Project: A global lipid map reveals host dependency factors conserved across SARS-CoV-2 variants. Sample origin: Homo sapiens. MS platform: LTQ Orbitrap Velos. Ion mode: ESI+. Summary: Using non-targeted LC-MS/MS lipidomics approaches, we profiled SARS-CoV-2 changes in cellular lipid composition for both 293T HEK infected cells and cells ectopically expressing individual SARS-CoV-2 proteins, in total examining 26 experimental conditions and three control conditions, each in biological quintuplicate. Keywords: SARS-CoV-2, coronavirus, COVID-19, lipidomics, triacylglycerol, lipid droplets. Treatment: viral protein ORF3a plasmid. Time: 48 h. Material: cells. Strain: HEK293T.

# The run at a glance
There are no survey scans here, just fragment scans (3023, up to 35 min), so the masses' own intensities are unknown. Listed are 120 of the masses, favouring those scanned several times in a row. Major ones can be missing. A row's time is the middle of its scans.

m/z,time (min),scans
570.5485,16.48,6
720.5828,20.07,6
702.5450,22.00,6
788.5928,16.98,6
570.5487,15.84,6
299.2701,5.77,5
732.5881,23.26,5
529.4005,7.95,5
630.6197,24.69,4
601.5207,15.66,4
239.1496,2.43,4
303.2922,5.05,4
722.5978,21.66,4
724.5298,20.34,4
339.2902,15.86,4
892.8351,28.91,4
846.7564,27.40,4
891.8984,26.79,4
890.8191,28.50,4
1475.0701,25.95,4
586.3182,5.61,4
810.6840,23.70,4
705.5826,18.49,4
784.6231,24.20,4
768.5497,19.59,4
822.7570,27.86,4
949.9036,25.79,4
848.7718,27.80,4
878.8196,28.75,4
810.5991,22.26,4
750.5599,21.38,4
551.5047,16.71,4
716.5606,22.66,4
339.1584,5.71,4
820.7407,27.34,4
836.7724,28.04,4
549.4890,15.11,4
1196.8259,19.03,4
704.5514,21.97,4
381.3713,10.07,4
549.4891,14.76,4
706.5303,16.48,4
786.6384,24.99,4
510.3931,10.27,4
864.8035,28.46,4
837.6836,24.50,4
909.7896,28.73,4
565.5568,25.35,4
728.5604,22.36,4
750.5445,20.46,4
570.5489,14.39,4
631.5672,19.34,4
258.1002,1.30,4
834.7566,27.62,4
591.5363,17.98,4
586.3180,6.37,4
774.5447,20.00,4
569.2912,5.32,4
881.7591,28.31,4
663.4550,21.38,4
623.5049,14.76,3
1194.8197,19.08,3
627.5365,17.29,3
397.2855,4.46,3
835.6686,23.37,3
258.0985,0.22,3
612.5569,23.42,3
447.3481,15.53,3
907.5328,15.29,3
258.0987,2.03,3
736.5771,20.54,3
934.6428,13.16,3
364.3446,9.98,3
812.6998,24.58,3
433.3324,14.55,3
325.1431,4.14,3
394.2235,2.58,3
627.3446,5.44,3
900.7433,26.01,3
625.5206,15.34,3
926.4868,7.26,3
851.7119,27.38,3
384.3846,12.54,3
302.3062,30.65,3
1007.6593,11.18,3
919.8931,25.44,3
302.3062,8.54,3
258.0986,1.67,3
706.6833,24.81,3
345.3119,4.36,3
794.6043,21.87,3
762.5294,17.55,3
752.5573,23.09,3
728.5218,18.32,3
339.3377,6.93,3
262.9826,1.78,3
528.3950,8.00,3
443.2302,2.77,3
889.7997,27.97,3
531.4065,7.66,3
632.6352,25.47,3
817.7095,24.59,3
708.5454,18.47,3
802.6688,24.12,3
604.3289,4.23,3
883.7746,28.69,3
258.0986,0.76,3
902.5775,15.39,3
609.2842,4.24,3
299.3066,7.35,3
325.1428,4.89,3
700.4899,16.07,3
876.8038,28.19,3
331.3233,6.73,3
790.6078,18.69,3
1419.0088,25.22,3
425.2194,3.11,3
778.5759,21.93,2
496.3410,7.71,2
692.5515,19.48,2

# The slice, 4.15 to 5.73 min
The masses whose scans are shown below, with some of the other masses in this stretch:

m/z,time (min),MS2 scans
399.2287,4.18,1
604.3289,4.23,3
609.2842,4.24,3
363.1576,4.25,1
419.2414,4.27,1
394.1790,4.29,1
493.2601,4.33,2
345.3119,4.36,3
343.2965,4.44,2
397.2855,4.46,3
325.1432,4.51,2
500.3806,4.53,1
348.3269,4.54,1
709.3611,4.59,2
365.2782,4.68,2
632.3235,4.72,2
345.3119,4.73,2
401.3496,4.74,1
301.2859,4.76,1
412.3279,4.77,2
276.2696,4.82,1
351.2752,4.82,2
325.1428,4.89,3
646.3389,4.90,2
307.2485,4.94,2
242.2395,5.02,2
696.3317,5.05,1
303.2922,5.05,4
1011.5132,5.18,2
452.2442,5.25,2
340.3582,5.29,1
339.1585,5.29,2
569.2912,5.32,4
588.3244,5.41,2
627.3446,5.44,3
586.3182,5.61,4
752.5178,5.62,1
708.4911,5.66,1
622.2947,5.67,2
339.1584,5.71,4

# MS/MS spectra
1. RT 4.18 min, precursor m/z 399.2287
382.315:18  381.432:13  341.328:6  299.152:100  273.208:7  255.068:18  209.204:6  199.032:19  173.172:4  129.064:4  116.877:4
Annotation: Tentative composition C23H31N2O4+. (p = 0.76).
Peak formulas, by exact mass: 299.152: C18H21NO3+•

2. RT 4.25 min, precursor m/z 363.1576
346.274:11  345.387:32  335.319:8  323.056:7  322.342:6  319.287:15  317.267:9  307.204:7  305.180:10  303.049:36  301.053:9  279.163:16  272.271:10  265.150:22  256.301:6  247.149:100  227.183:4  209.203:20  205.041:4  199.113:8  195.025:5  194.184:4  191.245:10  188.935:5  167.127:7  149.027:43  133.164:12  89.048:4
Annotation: Composition C21H24NaO4+; not identified further. This ion alone may not settle the call. Much of the strong signal is not assigned to this ion.

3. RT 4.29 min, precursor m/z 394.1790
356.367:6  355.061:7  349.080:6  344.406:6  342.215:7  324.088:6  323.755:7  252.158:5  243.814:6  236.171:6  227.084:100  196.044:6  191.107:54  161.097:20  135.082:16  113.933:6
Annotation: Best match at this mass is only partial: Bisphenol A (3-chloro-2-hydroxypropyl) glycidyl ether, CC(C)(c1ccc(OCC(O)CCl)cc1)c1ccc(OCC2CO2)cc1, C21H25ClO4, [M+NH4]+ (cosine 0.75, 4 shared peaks). Formula candidates: C20H29NO5P+, score 0.10.

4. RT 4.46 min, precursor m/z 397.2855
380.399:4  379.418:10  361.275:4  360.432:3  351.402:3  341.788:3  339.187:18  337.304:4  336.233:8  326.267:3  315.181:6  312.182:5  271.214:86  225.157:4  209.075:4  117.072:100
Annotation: Tentative composition C25H37N2O2+. This scan alone may not settle the call. Much of the strong signal is not assigned to this ion.

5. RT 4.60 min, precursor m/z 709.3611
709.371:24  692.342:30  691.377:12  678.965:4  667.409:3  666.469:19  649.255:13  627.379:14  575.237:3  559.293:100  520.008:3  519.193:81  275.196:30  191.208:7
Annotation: Tentative composition C41H49N4O7+. (p = 0.61).
Peak formulas, by exact mass: 559.293: C32H39N4O5+; 519.193: C32H27N2O5+; 275.196: C13H27N2O4+

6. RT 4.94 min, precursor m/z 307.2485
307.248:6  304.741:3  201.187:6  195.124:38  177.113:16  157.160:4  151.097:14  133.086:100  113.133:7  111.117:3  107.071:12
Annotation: Likely CCCCCCCCOCCOCCOCCOCCO (C16H34O5, [M+H]+). (p = 0.82).
Structure candidates for C16H34O5 [M+H]+, most likely first: CCCCCCCCOCCOCCOCCOCCO: 0.82; none of these: 0.18
Peak formulas, by exact mass: 307.248: C16H35O5+ (precursor); 195.124: C8H19O5+; 177.113: C8H17O4+; 151.097: C6H15O4+; 133.086: C6H13O3+; 113.133: C8H17+; 107.071: C4H11O3+

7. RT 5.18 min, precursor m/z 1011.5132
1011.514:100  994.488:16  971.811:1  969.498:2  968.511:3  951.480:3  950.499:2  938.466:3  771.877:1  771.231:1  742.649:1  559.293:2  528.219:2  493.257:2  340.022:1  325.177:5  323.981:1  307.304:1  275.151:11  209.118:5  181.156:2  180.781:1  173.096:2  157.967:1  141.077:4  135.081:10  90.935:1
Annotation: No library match. No formula scored well. Precursor loses NH3 to 994.488. By mass alone: 141.077 C5H9N4O+, 135.081 C9H11O+.

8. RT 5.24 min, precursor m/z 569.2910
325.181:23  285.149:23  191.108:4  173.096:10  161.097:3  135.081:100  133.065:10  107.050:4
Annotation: Tentatively CC(C)(c1ccc(O)cc1)c1ccc(OCC(O)COc2ccc(C(C)(C)c3ccc(OCC4CO4)cc3)cc2)cc1 or a related isomer (C36H40O6, [M+H]+). (p = 0.51).
Peak formulas, by exact mass: 325.181: C21H25O3+; 285.149: C18H21O3+; 173.096: C12H13O+; 135.081: C9H11O+; 133.065: C9H9O+

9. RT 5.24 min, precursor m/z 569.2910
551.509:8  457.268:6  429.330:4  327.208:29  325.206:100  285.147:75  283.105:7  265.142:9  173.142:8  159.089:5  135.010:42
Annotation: Tentative composition C36H41O6+. This scan alone may not settle the call. Much of the strong signal is not assigned to this ion.

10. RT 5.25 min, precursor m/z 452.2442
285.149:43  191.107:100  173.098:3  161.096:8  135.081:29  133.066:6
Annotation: Likely CC(C)(c1ccc(OCC(O)COc2ccccc2)cc1)c1ccc(OCC2CO2)cc1 (C27H30O5, [M+NH4]+). (p = 0.77).
Structure candidates for C27H30O5 [M+NH4]+, most likely first: CC(C)(c1ccc(OCC(O)COc2ccccc2)cc1)c1ccc(OCC2CO2)cc1: 0.77; none of these: 0.23
Peak formulas, by exact mass: 285.149: C18H21O3+; 191.107: C12H15O2+; 161.096: C11H13O+; 135.081: C9H11O+; 133.066: C9H9O+

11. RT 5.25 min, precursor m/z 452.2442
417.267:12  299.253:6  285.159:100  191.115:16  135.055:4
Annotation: Composition C27H34NO5+; not identified further. (p = 0.98). Class: Benzene and substituted derivatives. This scan alone may not settle the call.
Peak formulas, by exact mass: 285.159: C14H23NO5+•

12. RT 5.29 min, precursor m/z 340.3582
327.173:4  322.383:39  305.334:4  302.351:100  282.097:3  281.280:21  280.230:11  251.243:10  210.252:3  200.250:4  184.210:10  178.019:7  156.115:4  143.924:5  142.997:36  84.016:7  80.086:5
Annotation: Tentative composition C22H46NO+. This ion alone may not settle the call. Much of the strong signal is not assigned to this ion.

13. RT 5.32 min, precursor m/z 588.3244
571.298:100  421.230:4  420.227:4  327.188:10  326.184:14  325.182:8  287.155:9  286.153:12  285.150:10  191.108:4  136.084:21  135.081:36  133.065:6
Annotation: Tentative composition C36H44NO6+. The selected precursor is its M+2 isotope peak.

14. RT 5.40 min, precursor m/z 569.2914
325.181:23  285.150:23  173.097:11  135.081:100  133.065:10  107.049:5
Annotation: Tentatively CC(C)(c1ccc(O)cc1)c1ccc(OCC(O)COc2ccc(C(C)(C)c3ccc(OCC4CO4)cc3)cc2)cc1 or a related isomer (C36H40O6, [M+H]+). (p = 0.51).
Peak formulas, by exact mass: 325.181: C21H25O3+; 285.150: C18H21O3+; 173.097: C12H13O+; 135.081: C9H11O+; 133.065: C9H9O+; 107.049: C7H7O+

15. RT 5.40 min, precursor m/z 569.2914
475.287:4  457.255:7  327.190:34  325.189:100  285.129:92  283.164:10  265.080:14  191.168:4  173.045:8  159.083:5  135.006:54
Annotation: Tentative composition C36H41O6+. This scan alone may not settle the call. Much of the strong signal is not assigned to this ion.

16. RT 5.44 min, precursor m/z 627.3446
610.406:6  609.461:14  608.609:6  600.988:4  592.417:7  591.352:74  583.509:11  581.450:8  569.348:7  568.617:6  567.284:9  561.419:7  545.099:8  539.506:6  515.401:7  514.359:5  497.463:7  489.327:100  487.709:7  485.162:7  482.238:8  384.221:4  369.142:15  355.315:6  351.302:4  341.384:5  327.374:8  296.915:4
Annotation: Composition C38H47N2O6+; not identified further. This ion alone may not settle the call.

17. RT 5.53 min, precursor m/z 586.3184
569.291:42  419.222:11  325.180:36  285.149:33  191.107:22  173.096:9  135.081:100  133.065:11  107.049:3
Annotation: Tentatively CC(C)(c1ccc(O)cc1)c1ccc(OCC(O)COc2ccc(C(C)(C)c3ccc(OCC4CO4)cc3)cc2)cc1 or a related isomer (C36H40O6, [M+NH4]+). (p = 0.50).
Structure candidates for C36H40O6 [M+NH4]+, most likely first: CC(C)(c1ccc(O)cc1)c1ccc(OCC(O)COc2ccc(C(C)(C)c3ccc(OCC4CO4)cc3)cc2)cc1: 0.39; CC1(C)c2ccc(cc2)OCC(O)COc2ccc(cc2)C(C)(C)c2ccc(cc2)OCC(O)COc2ccc1cc2: 0.32; none of these: 0.29
Peak formulas, by exact mass: 569.291: C36H41O6+; 419.222: C27H31O4+; 325.180: C21H25O3+; 285.149: C18H21O3+; 191.107: C12H15O2+; 173.096: C12H13O+; 135.081: C9H11O+; 133.065: C9H9O+

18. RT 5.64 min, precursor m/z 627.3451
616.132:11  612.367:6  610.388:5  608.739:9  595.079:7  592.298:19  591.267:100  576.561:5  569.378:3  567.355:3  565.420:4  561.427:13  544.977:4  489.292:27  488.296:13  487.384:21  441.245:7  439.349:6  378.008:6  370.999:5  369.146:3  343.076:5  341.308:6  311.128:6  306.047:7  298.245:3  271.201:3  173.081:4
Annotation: Tentative composition C38H47N2O6+. This ion alone may not settle the call. Much of the strong signal is not assigned to this ion.

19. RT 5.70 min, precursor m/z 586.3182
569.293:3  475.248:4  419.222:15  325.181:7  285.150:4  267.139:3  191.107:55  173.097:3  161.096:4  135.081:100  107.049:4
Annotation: [M+NH4]+ of C36H40O6; best candidate, uncertain: CC(C)(c1ccc(O)cc1)c1ccc(OCC(O)COc2ccc(C(C)(C)c3ccc(OCC4CO4)cc3)cc2)cc1. (p = 0.57).
Structure candidates for C36H40O6 [M+NH4]+, most likely first: CC(C)(c1ccc(O)cc1)c1ccc(OCC(O)COc2ccc(C(C)(C)c3ccc(OCC4CO4)cc3)cc2)cc1: 0.57; CC1(C)c2ccc(cc2)OCC(O)COc2ccc(cc2)C(C)(C)c2ccc(cc2)OCC(O)COc2ccc1cc2: 0.12; none of these: 0.31
Peak formulas, by exact mass: 419.222: C27H31O4+; 325.181: C21H25O3+; 191.107: C12H15O2+; 135.081: C9H11O+

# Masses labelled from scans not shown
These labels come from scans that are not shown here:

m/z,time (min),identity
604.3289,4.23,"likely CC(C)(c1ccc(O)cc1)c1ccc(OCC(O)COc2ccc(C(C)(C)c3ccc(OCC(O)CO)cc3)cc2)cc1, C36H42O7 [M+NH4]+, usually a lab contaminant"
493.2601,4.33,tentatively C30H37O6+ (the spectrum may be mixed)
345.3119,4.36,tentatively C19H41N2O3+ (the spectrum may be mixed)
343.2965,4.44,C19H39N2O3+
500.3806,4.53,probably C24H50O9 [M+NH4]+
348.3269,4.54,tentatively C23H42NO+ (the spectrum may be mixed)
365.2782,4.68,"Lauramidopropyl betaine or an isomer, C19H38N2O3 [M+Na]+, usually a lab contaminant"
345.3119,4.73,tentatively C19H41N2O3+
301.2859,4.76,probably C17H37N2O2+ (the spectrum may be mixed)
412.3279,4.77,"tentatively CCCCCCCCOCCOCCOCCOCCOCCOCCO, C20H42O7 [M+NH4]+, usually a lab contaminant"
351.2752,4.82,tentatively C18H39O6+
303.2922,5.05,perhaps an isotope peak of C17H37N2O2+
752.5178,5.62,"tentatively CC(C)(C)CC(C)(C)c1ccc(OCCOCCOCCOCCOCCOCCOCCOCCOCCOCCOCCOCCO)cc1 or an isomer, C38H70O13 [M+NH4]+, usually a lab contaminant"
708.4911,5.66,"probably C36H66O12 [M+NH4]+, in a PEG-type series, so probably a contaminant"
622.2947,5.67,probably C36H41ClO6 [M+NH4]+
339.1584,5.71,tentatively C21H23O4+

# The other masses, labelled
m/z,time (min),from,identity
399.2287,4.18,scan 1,tentatively C23H31N2O4+
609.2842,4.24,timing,"probably [M+Na]+ of the molecule that gives 604.3289 (C36H42O7), usually a lab contaminant"
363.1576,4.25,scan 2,probably C21H24NaO4+ (the spectrum may be mixed)
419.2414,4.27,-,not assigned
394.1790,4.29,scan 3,not assigned
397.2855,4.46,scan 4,tentatively C25H37N2O2+ (the spectrum may be mixed)
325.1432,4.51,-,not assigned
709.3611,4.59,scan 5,tentatively C41H49N4O7+
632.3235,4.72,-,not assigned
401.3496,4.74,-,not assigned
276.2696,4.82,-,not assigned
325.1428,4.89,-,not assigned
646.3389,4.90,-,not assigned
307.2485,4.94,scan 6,"likely CCCCCCCCOCCOCCOCCOCCO, C16H34O5 [M+H]+, usually a lab contaminant"
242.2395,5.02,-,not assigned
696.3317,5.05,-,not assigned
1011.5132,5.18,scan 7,not assigned
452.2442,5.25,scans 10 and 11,"likely CC(C)(c1ccc(OCC(O)COc2ccccc2)cc1)c1ccc(OCC2CO2)cc1, C27H30O5 [M+NH4]+"
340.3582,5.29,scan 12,tentatively C22H46NO+ (the spectrum may be mixed)
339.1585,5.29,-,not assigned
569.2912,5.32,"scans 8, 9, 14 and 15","tentatively CC(C)(c1ccc(O)cc1)c1ccc(OCC(O)COc2ccc(C(C)(C)c3ccc(OCC4CO4)cc3)cc2)cc1 or an isomer, C36H40O6 [M+H]+, usually a lab contaminant"
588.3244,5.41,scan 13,perhaps an isotope peak of C36H44NO6+
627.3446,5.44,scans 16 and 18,probably C38H47N2O6+
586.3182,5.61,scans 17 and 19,"tentatively CC(C)(c1ccc(O)cc1)c1ccc(OCC(O)COc2ccc(C(C)(C)c3ccc(OCC4CO4)cc3)cc2)cc1 or an isomer, C36H40O6 [M+NH4]+, usually a lab contaminant"

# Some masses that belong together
- At 4.23 min, 2 masses probably come from one molecule, likely CC(C)(c1ccc(O)cc1)c1ccc(OCC(O)COc2ccc(C(C)(C)c3ccc(OCC(O)CO)cc3)cc2)cc1 (C36H42O7), usually a lab contaminant: 604.3289 [M+NH4]+ and 609.2842 [M+Na]+.